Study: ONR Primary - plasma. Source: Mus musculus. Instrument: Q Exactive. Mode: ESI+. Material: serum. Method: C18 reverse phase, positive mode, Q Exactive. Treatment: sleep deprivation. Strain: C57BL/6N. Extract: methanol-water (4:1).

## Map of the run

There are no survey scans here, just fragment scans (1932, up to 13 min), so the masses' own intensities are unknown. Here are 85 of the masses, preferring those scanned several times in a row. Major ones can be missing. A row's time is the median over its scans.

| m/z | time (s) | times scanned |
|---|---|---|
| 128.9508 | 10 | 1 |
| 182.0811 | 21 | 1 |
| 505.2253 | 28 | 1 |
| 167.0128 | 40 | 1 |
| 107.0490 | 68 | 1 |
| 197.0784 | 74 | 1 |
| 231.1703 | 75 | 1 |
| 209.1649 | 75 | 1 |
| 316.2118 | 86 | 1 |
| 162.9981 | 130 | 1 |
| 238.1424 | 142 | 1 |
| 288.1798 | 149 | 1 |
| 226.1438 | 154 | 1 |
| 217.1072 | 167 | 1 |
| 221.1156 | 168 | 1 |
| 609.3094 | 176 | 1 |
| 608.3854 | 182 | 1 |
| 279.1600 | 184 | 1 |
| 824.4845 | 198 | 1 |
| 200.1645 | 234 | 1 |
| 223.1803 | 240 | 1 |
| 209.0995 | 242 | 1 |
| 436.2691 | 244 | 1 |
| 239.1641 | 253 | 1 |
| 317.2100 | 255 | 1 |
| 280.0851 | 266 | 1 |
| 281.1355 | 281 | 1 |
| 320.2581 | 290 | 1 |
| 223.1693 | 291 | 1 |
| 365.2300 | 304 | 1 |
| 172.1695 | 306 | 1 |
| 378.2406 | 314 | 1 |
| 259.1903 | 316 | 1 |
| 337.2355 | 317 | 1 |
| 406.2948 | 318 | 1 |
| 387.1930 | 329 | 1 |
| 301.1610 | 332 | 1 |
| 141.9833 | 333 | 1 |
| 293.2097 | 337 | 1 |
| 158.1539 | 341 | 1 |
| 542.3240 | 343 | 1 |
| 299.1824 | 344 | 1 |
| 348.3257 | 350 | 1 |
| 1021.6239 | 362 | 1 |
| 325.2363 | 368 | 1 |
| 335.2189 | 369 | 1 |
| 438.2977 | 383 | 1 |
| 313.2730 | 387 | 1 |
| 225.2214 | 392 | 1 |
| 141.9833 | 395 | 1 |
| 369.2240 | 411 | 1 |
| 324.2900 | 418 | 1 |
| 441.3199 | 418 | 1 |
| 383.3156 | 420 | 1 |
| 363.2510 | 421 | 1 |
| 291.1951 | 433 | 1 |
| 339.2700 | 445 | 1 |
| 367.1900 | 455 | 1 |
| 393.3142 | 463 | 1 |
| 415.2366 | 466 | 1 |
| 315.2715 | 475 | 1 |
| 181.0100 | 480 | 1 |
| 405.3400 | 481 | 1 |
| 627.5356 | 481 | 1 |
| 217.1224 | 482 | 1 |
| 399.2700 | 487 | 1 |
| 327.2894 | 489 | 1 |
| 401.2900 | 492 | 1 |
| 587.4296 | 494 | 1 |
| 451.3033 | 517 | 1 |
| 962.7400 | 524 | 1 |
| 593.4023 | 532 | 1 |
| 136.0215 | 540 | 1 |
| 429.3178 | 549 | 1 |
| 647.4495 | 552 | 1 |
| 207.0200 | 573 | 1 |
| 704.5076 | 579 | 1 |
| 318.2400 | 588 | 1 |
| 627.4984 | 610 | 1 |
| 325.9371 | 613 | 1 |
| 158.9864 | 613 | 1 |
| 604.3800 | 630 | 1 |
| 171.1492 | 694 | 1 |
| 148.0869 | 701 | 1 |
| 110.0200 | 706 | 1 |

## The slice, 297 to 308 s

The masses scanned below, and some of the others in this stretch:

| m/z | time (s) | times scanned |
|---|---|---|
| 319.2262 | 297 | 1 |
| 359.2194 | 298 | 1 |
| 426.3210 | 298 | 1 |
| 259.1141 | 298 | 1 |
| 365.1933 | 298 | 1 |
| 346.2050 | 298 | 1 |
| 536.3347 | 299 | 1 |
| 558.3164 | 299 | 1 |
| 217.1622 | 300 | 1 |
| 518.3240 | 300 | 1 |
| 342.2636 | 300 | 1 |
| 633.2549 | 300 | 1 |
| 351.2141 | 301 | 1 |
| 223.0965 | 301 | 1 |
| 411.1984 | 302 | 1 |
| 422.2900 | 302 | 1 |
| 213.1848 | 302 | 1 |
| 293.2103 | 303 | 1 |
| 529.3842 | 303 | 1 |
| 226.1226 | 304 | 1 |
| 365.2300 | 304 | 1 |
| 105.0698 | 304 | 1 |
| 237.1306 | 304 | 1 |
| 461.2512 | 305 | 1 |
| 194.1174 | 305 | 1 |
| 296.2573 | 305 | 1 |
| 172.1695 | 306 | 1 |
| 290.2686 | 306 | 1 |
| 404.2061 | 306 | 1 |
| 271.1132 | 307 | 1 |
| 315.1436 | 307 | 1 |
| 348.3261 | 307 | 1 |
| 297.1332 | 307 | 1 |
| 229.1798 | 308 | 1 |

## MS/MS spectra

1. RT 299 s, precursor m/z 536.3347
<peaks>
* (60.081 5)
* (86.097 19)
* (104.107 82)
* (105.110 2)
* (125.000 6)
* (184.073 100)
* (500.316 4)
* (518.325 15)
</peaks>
Tentatively the lipid LPC 18:2;O (C26H50NO8P, [M+H]+).
Peak assignments:
  60.081 C3H10N+
  86.097 C5H12N+
  104.107 C5H14NO+
  125.000 C2H6O4P+
  184.073 C5H15NO4P+
  518.325 C26H49NO7P+ (loss of H2O)

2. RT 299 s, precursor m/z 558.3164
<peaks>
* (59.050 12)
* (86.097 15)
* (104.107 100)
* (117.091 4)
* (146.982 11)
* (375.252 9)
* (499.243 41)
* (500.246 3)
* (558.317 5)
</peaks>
Appears at about the same time as scan 1, and the two masses fit one molecule, C26H50NO8P, as [M+H]+ there and [M+Na]+ here. The ion is then C26H50NNaO8P+.
Peak assignments:
  59.050 C3H7O+
  86.097 C5H12N+
  104.107 C5H14NO+
  117.091 C6H13O2+
  146.982 C2H5NaO4P+
  499.243 C23H41NaO8P+ (loss of C3H9N)
  558.317 C26H50NNaO8P+ precursor

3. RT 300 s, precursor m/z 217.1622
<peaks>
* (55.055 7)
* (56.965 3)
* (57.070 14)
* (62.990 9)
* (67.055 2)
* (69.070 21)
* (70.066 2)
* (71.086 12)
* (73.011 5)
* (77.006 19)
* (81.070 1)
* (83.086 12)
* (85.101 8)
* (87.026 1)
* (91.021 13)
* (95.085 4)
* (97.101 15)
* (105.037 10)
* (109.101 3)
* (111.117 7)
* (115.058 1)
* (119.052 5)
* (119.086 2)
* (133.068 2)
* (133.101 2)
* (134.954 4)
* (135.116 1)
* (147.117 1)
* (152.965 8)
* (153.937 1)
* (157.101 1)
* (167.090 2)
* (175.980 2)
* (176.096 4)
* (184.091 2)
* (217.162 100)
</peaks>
Best ion formula, uncertain: C12H25OS+.
Peak assignments:
  55.055 C4H7+
  57.070 C4H9+
  62.990 CH3OS+
  67.055 C5H7+
  69.070 C5H9+
  71.086 C5H11+
  73.011 C3H5S+
  77.006 C2H5OS+
  81.070 C6H9+
  83.086 C6H11+
  85.101 C6H13+
  87.026 C4H7S+
  91.021 C3H7OS+
  95.085 C7H11+
  97.101 C7H13+
  105.037 C4H9OS+
  109.101 C8H13+
  111.117 C8H15+
  115.058 C6H11S+
  119.052 C5H11OS+ (loss of C7H14)
  133.068 C6H13OS+ (loss of C6H12)
  135.116 C10H15+
  217.162 C12H25OS+ precursor

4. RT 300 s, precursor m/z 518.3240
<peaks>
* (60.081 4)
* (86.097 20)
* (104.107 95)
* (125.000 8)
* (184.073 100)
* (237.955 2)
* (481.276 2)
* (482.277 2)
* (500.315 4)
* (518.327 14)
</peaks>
Elutes with scan 1, and the two masses fit one molecule, C26H50NO8P, as [M+H]+ there and [M+H-H2O]+ here. Without that clue: Fragments are those of a lysophosphatidylcholine. Mass fits LPC 18:3, C26H48NO7P, as [M+H]+.
Peak assignments:
  86.097 C5H12N+
  104.107 C5H14NO+
  125.000 C2H6O4P+
  184.073 C5H15NO4P+
  500.315 C26H47NO6P+ (loss of H2O)
  518.327 C26H49NO7P+ precursor

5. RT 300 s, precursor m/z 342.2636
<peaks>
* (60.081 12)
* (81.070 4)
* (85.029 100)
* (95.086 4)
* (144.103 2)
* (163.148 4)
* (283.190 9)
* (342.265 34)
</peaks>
CAR 12:1, C19H35NO4, [M+H]+; acylcarnitine by its class-specific fragments.
Peak assignments:
  60.081 C3H10N+
  81.070 C6H9+
  85.029 C4H5O2+
  283.190 C16H27O4+ (loss of C3H9N)
  342.265 C19H36NO4+ precursor

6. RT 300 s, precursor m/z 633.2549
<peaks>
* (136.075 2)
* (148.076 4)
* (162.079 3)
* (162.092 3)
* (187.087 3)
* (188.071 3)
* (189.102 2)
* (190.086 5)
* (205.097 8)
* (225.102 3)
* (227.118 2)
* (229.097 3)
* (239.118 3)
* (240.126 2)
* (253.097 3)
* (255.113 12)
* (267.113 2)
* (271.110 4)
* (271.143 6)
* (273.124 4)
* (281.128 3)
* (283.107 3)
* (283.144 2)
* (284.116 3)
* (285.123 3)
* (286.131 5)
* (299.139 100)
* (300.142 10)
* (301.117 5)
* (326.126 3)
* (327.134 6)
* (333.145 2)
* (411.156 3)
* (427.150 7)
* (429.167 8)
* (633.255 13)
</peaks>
Best ion formula, uncertain: C33H37N4O9+.
Peak assignments:
  190.086 C11H12NO2+
  205.097 C11H13N2O2+
  255.113 C15H15N2O2+
  299.139 C17H19N2O3+
  327.134 C18H19N2O4+
  427.150 C22H23N2O7+
  429.167 C22H25N2O7+
  633.255 C33H37N4O9+ precursor

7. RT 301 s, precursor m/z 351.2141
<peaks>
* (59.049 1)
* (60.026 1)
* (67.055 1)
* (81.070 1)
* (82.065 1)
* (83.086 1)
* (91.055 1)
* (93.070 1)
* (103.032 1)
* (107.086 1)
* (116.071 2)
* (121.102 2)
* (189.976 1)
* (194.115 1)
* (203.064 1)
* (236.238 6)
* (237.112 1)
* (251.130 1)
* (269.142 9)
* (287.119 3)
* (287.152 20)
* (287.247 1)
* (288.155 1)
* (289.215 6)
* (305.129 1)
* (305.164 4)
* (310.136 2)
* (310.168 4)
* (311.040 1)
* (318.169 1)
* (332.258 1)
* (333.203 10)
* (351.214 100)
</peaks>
Composition C18H32NaO5+; not identified further. This scan alone may not settle the call.

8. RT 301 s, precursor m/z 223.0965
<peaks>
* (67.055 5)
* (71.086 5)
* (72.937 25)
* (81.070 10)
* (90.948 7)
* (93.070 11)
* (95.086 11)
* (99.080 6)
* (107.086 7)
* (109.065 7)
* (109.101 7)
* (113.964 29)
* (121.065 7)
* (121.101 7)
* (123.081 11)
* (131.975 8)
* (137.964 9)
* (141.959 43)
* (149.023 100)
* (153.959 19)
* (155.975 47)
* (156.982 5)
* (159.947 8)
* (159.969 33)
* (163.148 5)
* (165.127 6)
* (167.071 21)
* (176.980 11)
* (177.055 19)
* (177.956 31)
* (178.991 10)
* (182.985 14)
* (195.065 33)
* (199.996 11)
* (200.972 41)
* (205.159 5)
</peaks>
Tentatively Diethyl phthalate, CCOC(=O)c1ccccc1C(=O)OCC (C12H14O4, [M+H]+). Much of the strong signal is not assigned to this ion.

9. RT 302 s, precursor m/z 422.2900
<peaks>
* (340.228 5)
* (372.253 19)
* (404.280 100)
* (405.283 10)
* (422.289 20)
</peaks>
Likely formula C24H39NO5 ([M+H]+, ion C24H40NO5+). Class: Prenol lipids.
Peak assignments:
  340.228 C22H30NO2+
  372.253 C23H34NO3+
  404.280 C24H38NO4+ (loss of H2O)
  422.289 C24H40NO5+ precursor

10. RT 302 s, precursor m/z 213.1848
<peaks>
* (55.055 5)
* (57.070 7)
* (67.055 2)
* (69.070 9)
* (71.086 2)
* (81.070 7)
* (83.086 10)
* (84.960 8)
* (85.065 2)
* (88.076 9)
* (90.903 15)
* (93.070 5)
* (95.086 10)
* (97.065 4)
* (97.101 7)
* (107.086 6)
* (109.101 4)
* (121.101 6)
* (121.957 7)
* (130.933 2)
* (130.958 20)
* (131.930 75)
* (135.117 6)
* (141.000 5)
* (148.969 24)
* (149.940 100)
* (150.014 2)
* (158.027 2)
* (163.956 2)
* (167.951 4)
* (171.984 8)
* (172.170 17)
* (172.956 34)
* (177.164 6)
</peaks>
Best ion formula, uncertain: C13H25O2+. This spectrum alone may not be enough to confirm it. Much of the strong signal is not assigned to this ion.

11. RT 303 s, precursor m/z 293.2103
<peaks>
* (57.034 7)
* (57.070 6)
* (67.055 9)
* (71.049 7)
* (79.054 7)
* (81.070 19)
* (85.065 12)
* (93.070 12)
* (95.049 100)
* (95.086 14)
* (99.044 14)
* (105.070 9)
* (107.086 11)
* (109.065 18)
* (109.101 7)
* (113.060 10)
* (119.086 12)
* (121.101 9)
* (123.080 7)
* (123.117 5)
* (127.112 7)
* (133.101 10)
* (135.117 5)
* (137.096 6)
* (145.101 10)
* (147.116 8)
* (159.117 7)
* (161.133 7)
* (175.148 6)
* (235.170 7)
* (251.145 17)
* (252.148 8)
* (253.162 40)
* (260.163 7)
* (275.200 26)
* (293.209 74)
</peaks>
Neutral losses: H2O to 275.200. Low-mass fragments fit 161.133 C12H17+, 159.117 C12H15+, 147.116 C11H15+, 145.101 C11H13+, 137.096 C9H13O+, 135.117 C10H15+, 133.101 C10H13+, 127.112 C8H15O+, 123.117 C9H15+, 123.080 C8H11O+, 121.101 C9H13+, 119.086 C9H11+, 113.060 C6H9O2+, 109.101 C8H13+, 109.065 C7H9O+, 107.086 C8H11+, 105.070 C8H9+, 99.044 C5H7O2+, 95.086 C7H11+, 95.049 C6H7O+, 93.070 C7H9+, 85.065 C5H9O+, 81.070 C6H9+, 79.054 C6H7+, 71.049 C4H7O+, 67.055 C5H7+, 57.070 C4H9+, 57.034 C3H5O+. Formula: undetermined. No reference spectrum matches.

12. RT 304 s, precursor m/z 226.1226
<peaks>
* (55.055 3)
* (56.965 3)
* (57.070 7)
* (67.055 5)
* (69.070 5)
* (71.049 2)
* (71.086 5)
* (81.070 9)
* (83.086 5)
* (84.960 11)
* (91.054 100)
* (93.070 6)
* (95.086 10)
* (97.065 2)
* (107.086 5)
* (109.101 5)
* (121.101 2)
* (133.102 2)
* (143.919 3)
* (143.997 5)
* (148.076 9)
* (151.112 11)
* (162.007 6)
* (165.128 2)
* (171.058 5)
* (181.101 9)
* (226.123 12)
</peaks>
Composition C15H16NO+; not identified further.
Peak assignments:
  57.070 C4H9+
  67.055 C5H7+
  69.070 C5H9+
  71.086 C5H11+
  81.070 C6H9+
  83.086 C6H11+
  91.054 C7H7+
  93.070 C7H9+
  95.086 C7H11+
  107.086 C8H11+
  148.076 C9H10NO+ (loss of C6H6)
  181.101 C14H13+ (loss of CH3NO)
  226.123 C15H16NO+ precursor

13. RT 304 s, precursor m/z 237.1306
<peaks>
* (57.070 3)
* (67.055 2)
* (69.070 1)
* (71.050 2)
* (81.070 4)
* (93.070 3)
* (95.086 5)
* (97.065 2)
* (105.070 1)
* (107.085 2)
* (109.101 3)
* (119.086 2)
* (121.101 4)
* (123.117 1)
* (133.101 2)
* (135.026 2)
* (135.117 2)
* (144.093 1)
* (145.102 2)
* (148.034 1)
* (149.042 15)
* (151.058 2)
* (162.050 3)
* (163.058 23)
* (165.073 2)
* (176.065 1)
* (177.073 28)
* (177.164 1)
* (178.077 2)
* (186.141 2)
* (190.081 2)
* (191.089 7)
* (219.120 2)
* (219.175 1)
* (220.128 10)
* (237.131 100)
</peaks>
Composition C14H21OS+; not identified further.
Peak assignments:
  57.070 C4H9+
  67.055 C5H7+
  69.070 C5H9+
  71.050 C4H7O+
  81.070 C6H9+
  93.070 C7H9+
  95.086 C7H11+
  97.065 C6H9O+
  105.070 C8H9+
  107.085 C8H11+
  109.101 C8H13+
  119.086 C9H11+
  121.101 C9H13+
  123.117 C9H15+
  133.101 C10H13+
  135.026 C8H7S+
  135.117 C10H15+
  145.102 C11H13+ (loss of C3H8OS)
  149.042 C9H9S+ (loss of C5H12O)
  151.058 C9H11S+ (loss of C5H10O)
  163.058 C10H11S+ (loss of C4H10O)
  165.073 C10H13S+ (loss of C4H8O)
  177.073 C11H13S+ (loss of C3H8O)
  177.164 C13H21+ (loss of COS)
  191.089 C12H15S+ (loss of C2H6O)
  219.120 C14H19S+ (loss of H2O)
  220.128 C14H20S+•
  237.131 C14H21OS+ precursor

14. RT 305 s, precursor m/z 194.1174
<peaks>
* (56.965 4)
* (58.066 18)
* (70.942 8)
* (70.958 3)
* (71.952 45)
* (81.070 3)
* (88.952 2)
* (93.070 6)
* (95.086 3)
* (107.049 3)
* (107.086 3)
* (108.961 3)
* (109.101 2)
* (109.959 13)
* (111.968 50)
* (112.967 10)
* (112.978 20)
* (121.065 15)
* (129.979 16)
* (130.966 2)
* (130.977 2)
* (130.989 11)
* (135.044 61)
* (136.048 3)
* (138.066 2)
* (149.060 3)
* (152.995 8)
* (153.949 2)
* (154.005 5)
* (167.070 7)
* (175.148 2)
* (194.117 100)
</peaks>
Likely formula C11H16NO2 ([M]+, ion C11H16NO2+).

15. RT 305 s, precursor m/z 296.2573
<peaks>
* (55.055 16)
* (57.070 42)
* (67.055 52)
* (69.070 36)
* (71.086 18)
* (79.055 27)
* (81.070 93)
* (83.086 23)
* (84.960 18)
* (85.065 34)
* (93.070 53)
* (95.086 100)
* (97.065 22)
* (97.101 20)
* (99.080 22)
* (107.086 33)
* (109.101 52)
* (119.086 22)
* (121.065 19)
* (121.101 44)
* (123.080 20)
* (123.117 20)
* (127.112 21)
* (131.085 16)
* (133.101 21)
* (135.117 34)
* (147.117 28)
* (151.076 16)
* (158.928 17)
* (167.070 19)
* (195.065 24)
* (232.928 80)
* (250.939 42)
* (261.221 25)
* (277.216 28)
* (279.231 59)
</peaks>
Likely formula C18H30O2 ([M+NH4]+, ion C18H34NO2+).
Peak assignments:
  55.055 C4H7+
  57.070 C4H9+
  67.055 C5H7+
  69.070 C5H9+
  71.086 C5H11+
  79.055 C6H7+
  81.070 C6H9+
  83.086 C6H11+
  85.065 C5H9O+
  93.070 C7H9+
  95.086 C7H11+
  97.065 C6H9O+
  97.101 C7H13+
  99.080 C6H11O+
  107.086 C8H11+
  109.101 C8H13+
  119.086 C9H11+
  121.065 C8H9O+
  121.101 C9H13+
  123.080 C8H11O+
  123.117 C9H15+
  127.112 C8H15O+
  131.085 C10H11+
  133.101 C10H13+
  135.117 C10H15+
  147.117 C11H15+
  151.076 C9H11O2+
  261.221 C18H29O+ (loss of H2O + NH3)
  279.231 C18H31O2+ (loss of NH3)

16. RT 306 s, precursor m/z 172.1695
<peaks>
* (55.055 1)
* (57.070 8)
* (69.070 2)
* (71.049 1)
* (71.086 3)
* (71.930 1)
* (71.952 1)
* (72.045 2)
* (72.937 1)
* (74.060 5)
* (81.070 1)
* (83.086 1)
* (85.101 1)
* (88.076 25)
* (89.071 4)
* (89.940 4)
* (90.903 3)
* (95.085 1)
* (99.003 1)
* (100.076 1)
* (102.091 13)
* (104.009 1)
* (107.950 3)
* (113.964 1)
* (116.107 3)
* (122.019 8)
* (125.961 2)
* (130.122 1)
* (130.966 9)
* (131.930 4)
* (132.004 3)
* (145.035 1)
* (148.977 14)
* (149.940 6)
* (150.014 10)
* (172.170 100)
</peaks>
Likely formula C10H21NO ([M+H]+, ion C10H22NO+).

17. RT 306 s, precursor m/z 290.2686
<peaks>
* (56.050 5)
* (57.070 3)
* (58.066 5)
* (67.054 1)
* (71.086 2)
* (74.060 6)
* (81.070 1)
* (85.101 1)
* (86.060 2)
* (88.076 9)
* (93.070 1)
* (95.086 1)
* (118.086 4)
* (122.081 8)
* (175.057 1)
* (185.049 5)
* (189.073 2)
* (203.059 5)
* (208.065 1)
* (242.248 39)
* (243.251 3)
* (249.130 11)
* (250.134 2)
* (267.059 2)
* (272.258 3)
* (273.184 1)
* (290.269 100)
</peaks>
Composition C16H36NO3+; not identified further.
Peak assignments:
  56.050 C3H6N+
  57.070 C4H9+
  58.066 C3H8N+
  71.086 C5H11+
  74.060 C3H8NO+
  86.060 C4H8NO+
  88.076 C4H10NO+
  118.086 C5H12NO2+
  122.081 C4H12NO3+
  242.248 C15H32NO+ (loss of CH4O2)
  272.258 C16H34NO2+ (loss of H2O)
  290.269 C16H36NO3+ precursor
Possible structures (probability):
  16-hydroxypalmitic acid, O=C(O)CCCCCCCCCCCCCCCO as [M+NH4]+, p=0.07
  N,N-bis(2-hydroxyethyl)dodecan-1-amine oxide, CCCCCCCCCCCC[N+]([O-])(CCO)CCO as [M+H]+, p=0.03
  something else, p=0.90

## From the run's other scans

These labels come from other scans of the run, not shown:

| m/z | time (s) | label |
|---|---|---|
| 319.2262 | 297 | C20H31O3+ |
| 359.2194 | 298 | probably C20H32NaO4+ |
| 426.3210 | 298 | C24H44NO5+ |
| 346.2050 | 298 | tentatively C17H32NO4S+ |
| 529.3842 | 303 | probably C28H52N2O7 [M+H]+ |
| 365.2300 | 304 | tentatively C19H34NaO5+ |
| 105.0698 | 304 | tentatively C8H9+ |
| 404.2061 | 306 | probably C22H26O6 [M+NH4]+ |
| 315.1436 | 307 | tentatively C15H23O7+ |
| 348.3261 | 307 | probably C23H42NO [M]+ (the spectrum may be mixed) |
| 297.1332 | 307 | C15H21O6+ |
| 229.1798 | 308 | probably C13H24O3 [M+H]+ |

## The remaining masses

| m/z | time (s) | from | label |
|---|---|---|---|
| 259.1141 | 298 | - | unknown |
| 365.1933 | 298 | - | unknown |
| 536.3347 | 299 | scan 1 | tentatively LPC 18:2;O, C26H50NO8P [M+H]+ |
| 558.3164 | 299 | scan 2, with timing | probably [M+Na]+ of the molecule that gives 536.3347 (tentatively LPC 18:2;O) |
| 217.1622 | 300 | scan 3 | tentatively C12H25OS+ |
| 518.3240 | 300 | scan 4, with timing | LPC 18:3, C26H48NO7P [M+H]+, though it may just be [M+H-H2O]+ of the molecule that gives 536.3347 (tentatively LPC 18:2;O) |
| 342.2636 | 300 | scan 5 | CAR 12:1, C19H35NO4 [M+H]+ |
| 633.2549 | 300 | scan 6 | tentatively C33H37N4O9+ |
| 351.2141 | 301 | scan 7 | probably C18H32NaO5+ |
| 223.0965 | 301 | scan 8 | tentatively Diethyl phthalate, C12H14O4 [M+H]+ (the spectrum may be mixed), usually a lab contaminant |
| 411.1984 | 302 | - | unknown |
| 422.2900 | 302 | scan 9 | probably C24H39NO5 [M+H]+ |
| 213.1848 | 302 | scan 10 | tentatively C13H25O2+ (the spectrum may be mixed) |
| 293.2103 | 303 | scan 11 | unknown |
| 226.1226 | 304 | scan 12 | C15H16NO+ |
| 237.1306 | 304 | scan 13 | C14H21OS+ |
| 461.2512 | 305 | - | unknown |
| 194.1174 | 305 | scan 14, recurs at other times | probably C11H16NO2 [M]+ (perhaps background, or a peak's tail) |
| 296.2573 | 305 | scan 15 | probably C18H30O2 [M+NH4]+ |
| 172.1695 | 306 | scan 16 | probably C10H21NO [M+H]+ |
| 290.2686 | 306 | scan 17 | C16H36NO3+ |
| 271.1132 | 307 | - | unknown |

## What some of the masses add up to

- At 299 s, 2 masses probably come from one molecule, tentatively LPC 18:2;O (C26H50NO8P): 536.3347 [M+H]+ and 558.3164 [M+Na]+.